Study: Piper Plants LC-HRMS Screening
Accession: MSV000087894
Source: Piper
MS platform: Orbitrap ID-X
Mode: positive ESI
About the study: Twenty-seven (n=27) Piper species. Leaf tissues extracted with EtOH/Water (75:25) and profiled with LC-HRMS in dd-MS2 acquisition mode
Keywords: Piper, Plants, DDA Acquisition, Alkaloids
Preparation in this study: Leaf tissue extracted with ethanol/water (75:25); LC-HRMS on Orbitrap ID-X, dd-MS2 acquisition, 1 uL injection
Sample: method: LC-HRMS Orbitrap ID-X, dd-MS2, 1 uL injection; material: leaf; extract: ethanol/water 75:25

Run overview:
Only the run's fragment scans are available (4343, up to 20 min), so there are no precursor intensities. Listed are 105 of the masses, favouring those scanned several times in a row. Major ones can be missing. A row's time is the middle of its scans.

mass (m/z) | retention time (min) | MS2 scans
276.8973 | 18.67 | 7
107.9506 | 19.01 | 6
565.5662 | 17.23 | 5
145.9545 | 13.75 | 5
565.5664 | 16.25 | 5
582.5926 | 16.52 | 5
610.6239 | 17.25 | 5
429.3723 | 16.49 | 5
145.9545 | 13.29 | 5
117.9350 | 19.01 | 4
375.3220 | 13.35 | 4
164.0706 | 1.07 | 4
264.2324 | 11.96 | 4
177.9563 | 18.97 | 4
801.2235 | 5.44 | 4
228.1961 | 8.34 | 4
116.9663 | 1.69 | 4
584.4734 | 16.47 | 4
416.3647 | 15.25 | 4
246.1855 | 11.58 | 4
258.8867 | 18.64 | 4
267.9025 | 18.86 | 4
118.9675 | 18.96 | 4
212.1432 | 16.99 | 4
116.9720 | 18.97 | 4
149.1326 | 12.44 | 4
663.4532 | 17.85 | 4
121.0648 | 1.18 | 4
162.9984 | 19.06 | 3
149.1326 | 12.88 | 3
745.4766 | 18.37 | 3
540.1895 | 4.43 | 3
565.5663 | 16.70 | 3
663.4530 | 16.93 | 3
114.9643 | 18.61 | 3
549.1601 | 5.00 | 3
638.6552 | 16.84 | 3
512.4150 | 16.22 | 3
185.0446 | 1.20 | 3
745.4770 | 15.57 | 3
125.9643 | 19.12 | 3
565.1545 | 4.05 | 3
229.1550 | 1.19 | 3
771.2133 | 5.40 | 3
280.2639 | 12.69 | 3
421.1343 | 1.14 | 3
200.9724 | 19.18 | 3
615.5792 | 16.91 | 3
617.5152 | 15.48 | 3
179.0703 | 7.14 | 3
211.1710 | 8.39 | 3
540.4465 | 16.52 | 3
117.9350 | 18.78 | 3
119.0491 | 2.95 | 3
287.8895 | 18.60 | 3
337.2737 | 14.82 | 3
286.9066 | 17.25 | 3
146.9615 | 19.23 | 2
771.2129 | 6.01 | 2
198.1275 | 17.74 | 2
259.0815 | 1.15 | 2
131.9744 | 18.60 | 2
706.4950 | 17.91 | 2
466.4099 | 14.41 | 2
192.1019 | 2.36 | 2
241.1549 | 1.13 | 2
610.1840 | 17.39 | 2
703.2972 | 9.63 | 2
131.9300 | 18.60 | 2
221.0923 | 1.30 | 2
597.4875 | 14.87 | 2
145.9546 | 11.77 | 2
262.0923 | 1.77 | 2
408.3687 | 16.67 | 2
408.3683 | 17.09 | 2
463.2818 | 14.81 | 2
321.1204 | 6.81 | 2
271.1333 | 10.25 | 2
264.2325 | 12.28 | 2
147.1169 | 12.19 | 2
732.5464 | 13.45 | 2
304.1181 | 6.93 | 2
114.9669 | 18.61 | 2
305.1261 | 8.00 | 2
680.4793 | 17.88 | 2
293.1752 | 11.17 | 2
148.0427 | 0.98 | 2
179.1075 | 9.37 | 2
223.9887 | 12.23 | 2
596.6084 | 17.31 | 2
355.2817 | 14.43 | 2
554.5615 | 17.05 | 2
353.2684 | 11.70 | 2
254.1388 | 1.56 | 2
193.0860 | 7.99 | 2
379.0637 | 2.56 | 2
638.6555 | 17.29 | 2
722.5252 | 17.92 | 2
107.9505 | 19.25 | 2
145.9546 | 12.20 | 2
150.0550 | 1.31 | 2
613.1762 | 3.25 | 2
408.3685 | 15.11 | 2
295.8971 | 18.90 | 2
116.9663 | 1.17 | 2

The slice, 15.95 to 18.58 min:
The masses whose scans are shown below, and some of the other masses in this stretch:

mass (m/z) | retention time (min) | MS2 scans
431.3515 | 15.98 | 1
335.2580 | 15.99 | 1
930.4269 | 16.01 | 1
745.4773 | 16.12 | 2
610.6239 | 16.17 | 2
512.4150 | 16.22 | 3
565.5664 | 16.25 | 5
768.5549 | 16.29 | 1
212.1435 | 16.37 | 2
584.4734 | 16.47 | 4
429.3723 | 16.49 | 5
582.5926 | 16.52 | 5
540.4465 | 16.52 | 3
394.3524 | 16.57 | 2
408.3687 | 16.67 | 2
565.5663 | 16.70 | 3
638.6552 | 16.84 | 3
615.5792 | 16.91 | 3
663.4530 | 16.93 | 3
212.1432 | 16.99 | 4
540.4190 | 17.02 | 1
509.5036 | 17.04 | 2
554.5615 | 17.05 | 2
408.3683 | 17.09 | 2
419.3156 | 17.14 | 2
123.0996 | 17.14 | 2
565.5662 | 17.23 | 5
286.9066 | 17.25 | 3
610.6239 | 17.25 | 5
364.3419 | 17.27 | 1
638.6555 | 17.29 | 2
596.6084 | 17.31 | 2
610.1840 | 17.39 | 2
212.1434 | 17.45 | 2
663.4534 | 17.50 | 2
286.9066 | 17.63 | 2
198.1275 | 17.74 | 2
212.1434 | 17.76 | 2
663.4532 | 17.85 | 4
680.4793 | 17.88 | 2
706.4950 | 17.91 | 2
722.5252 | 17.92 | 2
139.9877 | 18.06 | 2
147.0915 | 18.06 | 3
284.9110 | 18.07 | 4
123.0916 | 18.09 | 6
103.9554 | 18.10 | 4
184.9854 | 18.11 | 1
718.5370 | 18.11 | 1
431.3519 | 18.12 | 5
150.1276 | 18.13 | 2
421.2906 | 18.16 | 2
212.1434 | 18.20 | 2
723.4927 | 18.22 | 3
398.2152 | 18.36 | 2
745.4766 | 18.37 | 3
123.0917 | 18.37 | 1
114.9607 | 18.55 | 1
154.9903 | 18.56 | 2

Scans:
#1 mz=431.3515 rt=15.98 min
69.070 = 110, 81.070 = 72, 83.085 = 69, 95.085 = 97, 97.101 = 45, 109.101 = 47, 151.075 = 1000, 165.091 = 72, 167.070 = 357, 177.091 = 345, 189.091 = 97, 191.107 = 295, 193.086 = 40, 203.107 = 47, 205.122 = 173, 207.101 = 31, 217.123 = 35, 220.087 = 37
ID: The ion is C28H47O3+. Confidence 1.00. Likely class: Prenol lipids.
Peak assignments:
- 69.070 C5H9+
- 81.070 C6H9+
- 83.085 C6H11+
- 95.085 C7H11+
- 97.101 C7H13+
- 109.101 C8H13+
- 151.075 C9H11O2+
- 165.091 C10H13O2+
- 167.070 C9H11O3+
- 177.091 C11H13O2+
- 189.091 C12H13O2+
- 191.107 C12H15O2+
- 193.086 C11H13O3+
- 203.107 C13H15O2+
- 205.122 C13H17O2+

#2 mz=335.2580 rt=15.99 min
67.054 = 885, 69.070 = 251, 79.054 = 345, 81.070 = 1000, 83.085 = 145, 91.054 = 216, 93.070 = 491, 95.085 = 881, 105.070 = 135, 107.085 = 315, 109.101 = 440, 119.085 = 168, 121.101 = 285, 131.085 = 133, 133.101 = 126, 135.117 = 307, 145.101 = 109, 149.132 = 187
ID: The ion is C21H35O3+. Confidence 1.00.
Peak assignments:
- 67.054 C5H7+
- 69.070 C5H9+
- 79.054 C6H7+
- 81.070 C6H9+
- 83.085 C6H11+
- 91.054 C7H7+
- 93.070 C7H9+
- 95.085 C7H11+
- 105.070 C8H9+
- 107.085 C8H11+
- 109.101 C8H13+
- 119.085 C9H11+
- 121.101 C9H13+
- 131.085 C10H11+
- 133.101 C10H13+
- 135.117 C10H15+
- 145.101 C11H13+
- 149.132 C11H17+

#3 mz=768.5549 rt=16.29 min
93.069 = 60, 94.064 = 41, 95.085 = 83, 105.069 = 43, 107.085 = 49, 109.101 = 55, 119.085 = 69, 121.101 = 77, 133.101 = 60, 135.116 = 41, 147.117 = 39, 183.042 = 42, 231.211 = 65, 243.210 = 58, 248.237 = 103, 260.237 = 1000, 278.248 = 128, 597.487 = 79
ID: Probably PE 38:4, C43H78NO8P, as [M+H]+. Confidence 0.76.
Peak assignments:
- 93.069 C7H9+
- 94.064 C6H8N+
- 95.085 C7H11+
- 105.069 C8H9+
- 107.085 C8H11+
- 109.101 C8H13+
- 119.085 C9H11+
- 121.101 C9H13+
- 133.101 C10H13+
- 135.116 C10H15+
- 183.042 C5H12O5P+
- 231.211 C17H27+
- 243.210 C18H27+
- 248.237 C17H30N+
- 260.237 C18H30N+
- 278.248 C18H32NO+
- 597.487 C39H65O4+

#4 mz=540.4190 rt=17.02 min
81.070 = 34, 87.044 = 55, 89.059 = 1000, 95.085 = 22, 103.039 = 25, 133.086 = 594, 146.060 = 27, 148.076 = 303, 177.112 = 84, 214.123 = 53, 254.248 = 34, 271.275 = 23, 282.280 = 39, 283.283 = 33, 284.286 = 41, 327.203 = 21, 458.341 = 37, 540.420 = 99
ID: Low-mass fragments fit 133.086 C6H13O3+, 89.059 C4H9O2+, 87.044 C4H7O2+. Often a marker: 133.086 (polyethylene glycol unit), 89.059 (polyethylene glycol unit); isomers are possible.

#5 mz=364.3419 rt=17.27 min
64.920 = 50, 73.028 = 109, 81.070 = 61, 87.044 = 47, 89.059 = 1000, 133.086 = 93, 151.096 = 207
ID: Tentatively 2-[2-(2-tetradecoxyethoxy)ethoxy]ethanol, CCCCCCCCCCCCCCOCCOCCOCCO or a related isomer (C20H42O4, [M+NH4]+). Confidence 0.52. Likely class: Organooxygen compounds.
Candidates for C20H42O4 [M+NH4]+, with the chance of each:
- 2-[2-(2-tetradecoxyethoxy)ethoxy]ethanol, CCCCCCCCCCCCCCOCCOCCOCCO: 42%
- other: 58%
Peak assignments:
- 73.028 C3H5O2+
- 81.070 C6H9+
- 87.044 C4H7O2+
- 151.096 C6H15O4+

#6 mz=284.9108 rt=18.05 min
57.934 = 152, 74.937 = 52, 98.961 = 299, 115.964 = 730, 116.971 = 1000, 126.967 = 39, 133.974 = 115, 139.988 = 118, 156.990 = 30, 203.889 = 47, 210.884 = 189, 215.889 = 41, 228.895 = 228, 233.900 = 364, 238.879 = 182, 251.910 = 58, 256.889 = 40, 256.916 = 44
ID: Likely inorganic or metal-containing ion. Confidence 0.80.

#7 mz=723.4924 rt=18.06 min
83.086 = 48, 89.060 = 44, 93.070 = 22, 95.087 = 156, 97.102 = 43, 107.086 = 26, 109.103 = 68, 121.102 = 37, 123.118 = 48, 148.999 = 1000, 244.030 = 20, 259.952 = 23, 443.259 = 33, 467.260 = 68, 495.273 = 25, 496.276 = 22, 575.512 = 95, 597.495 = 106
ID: Ion formula probably C39H73NaO8P+. Confidence 0.58.
Candidates for C39H73O8P [M+Na]+, with the chance of each:
- 1-palmitoyl-2-linoleoyl-glycero-3-phosphoethanol, CCCCCC=CCC=CCCCCCCCC(=O)OC(COC(=O)CCCCCCCCCCCCCCC)COP(=O)(O)OCC: 10%
- CCCCCC=CCC=CCCCCCCCC(=O)OCC(COP(=O)(O)OCC)OC(=O)CCCCCCCCCCCCCCC: 4%
- other: 86%
Peak assignments:
- 83.086 C6H11+
- 97.102 C7H13+

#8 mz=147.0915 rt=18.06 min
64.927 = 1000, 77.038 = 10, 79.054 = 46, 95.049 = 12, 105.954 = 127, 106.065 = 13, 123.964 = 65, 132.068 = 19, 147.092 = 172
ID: Ion formula probably C9H11N2+. The call may need more than this one scan. Some main peaks are unassigned, so the spectrum may be mixed.

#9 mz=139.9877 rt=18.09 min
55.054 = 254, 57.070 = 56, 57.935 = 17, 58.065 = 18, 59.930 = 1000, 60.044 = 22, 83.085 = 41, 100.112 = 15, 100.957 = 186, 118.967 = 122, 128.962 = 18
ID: Likely inorganic or metal-containing ion. A better scan would help confirm this. Confidence 0.70.

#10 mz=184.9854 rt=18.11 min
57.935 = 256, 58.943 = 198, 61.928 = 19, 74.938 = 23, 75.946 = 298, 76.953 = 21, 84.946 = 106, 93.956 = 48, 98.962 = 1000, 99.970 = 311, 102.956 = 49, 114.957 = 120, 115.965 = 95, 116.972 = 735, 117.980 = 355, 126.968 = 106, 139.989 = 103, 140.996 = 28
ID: Likely inorganic or metal-containing ion. Confidence 0.80.

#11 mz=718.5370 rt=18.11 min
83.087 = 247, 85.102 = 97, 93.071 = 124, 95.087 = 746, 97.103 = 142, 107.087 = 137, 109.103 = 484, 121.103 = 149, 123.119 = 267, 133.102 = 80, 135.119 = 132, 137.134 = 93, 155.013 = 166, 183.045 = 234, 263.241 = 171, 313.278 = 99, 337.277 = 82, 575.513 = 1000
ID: Probably PE 34:1, C39H76NO8P, as [M+H]+.

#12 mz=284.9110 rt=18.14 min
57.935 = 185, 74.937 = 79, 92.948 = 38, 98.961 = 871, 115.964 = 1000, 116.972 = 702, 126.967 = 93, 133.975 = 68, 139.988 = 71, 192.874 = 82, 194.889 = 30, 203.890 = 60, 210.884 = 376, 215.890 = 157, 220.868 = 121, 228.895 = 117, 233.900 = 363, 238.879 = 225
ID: Likely inorganic or metal-containing ion. Confidence 0.80.

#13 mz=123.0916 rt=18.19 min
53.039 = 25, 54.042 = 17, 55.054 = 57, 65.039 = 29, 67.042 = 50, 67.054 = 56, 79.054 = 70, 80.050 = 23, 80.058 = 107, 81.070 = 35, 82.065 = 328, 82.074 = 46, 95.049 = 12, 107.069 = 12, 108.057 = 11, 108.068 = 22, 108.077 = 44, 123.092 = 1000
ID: Low-mass fragments fit 82.065 C5H8N+, 81.070 C6H9+, 80.050 C5H6N+, 79.054 C6H7+, 67.054 C5H7+, 65.039 C5H5+, 55.054 C4H7+, 53.039 C4H5+.

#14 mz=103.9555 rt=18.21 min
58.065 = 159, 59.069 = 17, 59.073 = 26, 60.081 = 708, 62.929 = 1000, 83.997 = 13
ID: Unassigned.

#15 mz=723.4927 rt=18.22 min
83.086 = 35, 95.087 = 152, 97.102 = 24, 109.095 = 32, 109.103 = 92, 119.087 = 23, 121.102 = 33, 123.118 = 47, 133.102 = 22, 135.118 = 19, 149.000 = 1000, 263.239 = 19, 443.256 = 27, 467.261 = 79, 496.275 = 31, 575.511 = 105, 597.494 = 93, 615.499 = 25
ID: Ion formula probably C39H73NaO8P+. Confidence 0.58.
Candidates for C39H73O8P [M+Na]+, with the chance of each:
- 1-palmitoyl-2-linoleoyl-glycero-3-phosphoethanol, CCCCCC=CCC=CCCCCCCCC(=O)OC(COC(=O)CCCCCCCCCCCCCCC)COP(=O)(O)OCC: 10%
- CCCCCC=CCC=CCCCCCCCC(=O)OCC(COP(=O)(O)OCC)OC(=O)CCCCCCCCCCCCCCC: 4%
- other: 86%

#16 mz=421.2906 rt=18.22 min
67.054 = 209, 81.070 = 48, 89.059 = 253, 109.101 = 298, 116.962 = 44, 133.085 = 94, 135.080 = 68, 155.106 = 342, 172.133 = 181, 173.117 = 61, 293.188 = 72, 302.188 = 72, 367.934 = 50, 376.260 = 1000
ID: Ion formula probably C20H41N2O7+. The call may need more than this one scan. Confidence 0.55.
Peak assignments:
- 67.054 C5H7+
- 81.070 C6H9+
- 89.059 C4H9O2+
- 109.101 C8H13+
- 133.085 C6H13O3+
- 135.080 C9H11O+
- 155.106 C9H15O2+
- 172.133 C9H18NO2+
- 173.117 C9H17O3+

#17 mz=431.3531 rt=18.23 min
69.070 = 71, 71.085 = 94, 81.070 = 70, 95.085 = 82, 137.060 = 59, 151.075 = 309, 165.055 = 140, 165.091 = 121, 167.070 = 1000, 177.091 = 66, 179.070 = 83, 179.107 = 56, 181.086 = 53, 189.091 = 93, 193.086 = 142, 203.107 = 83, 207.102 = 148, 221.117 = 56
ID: Likely formula C28H46O3 ([M+H]+, ion C28H47O3+). Confidence 0.75. Likely class: Prenol lipids.
Candidates for C28H46O3 [M+H]+, with the chance of each:
- CC(=CCC1=C(O)C(C)=C(C)C(=O)C1=O)CCCC(C)CCCC(C)CCCC(C)C: 25%
- CC1=C(C)C2=C(CCC(C)(CCCC(C)CCCC(C)CCCC(C)C)O2)C(=O)C1=O: 19%
- 2-hexadecyl-2,7,8-trimethyl-3,4-dihydrochromene-5,6-dione, CCCCCCCCCCCCCCCCC1(C)CCC2=C(O1)C(C)=C(C)C(=O)C2=O: 3%
- other: 53%
Peak assignments:
- 69.070 C5H9+
- 71.085 C5H11+
- 81.070 C6H9+
- 95.085 C7H11+
- 137.060 C8H9O2+
- 151.075 C9H11O2+
- 165.055 C9H9O3+
- 165.091 C10H13O2+
- 167.070 C9H11O3+
- 177.091 C11H13O2+
- 179.070 C10H11O3+
- 179.107 C11H15O2+
- 181.086 C10H13O3+
- 189.091 C12H13O2+
- 193.086 C11H13O3+
- 203.107 C13H15O2+
- 207.102 C12H15O3+
- 221.117 C13H17O3+

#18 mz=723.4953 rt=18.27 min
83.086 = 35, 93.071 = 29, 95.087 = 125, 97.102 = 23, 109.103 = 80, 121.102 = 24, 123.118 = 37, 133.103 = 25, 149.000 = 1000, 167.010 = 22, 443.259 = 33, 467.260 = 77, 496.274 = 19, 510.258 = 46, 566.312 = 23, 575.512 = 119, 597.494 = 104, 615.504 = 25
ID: Ion formula probably C39H73NaO8P+. Confidence 0.58.
Candidates for C39H73O8P [M+Na]+, with the chance of each:
- 1-palmitoyl-2-linoleoyl-glycero-3-phosphoethanol, CCCCCC=CCC=CCCCCCCCC(=O)OC(COC(=O)CCCCCCCCCCCCCCC)COP(=O)(O)OCC: 10%
- CCCCCC=CCC=CCCCCCCCC(=O)OCC(COP(=O)(O)OCC)OC(=O)CCCCCCCCCCCCCCC: 4%
- other: 86%

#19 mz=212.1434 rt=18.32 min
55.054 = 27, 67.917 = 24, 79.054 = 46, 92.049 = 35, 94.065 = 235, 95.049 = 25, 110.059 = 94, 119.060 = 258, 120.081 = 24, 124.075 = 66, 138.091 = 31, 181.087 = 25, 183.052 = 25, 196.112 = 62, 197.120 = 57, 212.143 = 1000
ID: Ion formula probably C15H18N+. Confidence 0.70.
Peak assignments:
- 55.054 C4H7+
- 79.054 C6H7+
- 92.049 C6H6N+
- 94.065 C6H8N+
- 120.081 C8H10N+ loss of C7H8
- 196.112 C14H14N+ loss of CH4
- 197.120 C14H15N+•
- 212.143 C15H18N+ precursor

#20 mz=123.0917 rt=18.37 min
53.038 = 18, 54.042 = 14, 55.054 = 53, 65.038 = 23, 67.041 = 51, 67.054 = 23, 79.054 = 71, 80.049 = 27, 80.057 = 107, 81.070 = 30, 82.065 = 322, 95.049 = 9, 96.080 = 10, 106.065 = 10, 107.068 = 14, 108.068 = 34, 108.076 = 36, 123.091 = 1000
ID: Low-mass fragments fit 82.065 C5H8N+, 81.070 C6H9+, 80.049 C5H6N+, 79.054 C6H7+, 67.054 C5H7+, 65.038 C5H5+, 55.054 C4H7+, 53.038 C4H5+.

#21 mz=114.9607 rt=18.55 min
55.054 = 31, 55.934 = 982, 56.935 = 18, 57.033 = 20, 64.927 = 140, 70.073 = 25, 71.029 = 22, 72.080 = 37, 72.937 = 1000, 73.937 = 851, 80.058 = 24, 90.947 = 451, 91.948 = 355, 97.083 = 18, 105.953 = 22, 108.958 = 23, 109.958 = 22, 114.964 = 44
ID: Likely inorganic or metal-containing ion. Confidence 0.80.

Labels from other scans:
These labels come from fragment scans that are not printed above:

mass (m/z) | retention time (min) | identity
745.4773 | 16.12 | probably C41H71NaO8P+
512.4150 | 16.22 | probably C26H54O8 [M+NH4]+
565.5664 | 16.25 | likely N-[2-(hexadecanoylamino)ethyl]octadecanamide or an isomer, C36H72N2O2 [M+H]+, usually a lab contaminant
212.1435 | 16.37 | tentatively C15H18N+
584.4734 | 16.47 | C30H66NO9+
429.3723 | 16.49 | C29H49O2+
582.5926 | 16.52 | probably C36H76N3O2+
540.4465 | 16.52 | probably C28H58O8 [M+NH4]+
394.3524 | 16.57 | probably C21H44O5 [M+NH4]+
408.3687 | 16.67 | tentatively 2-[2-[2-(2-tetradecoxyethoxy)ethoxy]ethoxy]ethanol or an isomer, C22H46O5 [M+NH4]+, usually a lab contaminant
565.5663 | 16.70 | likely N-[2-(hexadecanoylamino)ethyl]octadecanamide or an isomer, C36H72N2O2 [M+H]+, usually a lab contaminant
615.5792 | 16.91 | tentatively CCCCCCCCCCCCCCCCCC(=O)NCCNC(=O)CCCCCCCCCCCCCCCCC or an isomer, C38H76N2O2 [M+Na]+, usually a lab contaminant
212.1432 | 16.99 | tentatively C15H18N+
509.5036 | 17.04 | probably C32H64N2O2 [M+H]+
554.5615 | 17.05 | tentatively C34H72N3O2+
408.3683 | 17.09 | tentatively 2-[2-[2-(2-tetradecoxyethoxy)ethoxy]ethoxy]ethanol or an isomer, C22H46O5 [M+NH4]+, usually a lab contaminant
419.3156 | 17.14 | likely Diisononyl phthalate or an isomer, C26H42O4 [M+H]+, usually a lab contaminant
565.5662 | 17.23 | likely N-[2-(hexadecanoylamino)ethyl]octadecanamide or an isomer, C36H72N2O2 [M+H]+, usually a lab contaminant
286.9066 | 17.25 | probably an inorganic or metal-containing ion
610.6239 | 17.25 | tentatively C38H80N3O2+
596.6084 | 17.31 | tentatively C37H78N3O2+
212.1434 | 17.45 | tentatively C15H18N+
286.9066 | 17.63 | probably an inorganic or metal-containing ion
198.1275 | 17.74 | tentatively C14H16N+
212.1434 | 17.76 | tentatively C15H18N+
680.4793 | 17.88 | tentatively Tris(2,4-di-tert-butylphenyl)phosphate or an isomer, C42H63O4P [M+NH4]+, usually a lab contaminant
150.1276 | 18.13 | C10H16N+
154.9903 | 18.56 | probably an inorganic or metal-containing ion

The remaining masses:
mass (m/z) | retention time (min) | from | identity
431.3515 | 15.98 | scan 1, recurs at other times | C28H47O3+ (perhaps background, or a peak's tail)
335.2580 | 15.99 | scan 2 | C21H35O3+
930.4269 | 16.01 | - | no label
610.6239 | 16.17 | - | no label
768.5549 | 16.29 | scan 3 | likely PE 38:4, C43H78NO8P [M+H]+
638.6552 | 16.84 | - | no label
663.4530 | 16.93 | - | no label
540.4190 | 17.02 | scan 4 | no label
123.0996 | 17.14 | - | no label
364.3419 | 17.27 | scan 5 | tentatively 2-[2-(2-tetradecoxyethoxy)ethoxy]ethanol or an isomer, C20H42O4 [M+NH4]+, usually a lab contaminant
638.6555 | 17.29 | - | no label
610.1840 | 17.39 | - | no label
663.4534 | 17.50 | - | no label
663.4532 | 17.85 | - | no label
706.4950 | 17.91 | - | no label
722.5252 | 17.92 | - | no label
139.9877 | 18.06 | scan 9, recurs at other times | probably an inorganic or metal-containing ion (perhaps background, or a peak's tail)
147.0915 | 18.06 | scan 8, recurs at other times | tentatively C9H11N2+ (the spectrum may be mixed) (perhaps background, or a peak's tail)
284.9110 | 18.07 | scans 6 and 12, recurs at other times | probably an inorganic or metal-containing ion (perhaps background, or a peak's tail)
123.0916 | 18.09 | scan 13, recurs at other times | no label (perhaps background, or a peak's tail)
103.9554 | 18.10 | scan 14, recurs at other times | no label (perhaps background, or a peak's tail)
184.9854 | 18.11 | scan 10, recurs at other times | probably an inorganic or metal-containing ion (perhaps background, or a peak's tail)
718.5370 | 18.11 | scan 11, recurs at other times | likely PE 34:1, C39H76NO8P [M+H]+ (perhaps background, or a peak's tail)
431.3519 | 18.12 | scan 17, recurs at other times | probably C28H46O3 [M+H]+ (perhaps background, or a peak's tail)
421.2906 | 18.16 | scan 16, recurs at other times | tentatively C20H41N2O7+ (perhaps background, or a peak's tail)
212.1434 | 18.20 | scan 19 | tentatively C15H18N+
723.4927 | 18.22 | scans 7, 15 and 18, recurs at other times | tentatively C39H73NaO8P+ (perhaps background, or a peak's tail)
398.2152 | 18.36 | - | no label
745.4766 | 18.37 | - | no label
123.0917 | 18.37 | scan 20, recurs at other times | no label (perhaps background, or a peak's tail)
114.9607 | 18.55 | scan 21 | probably an inorganic or metal-containing ion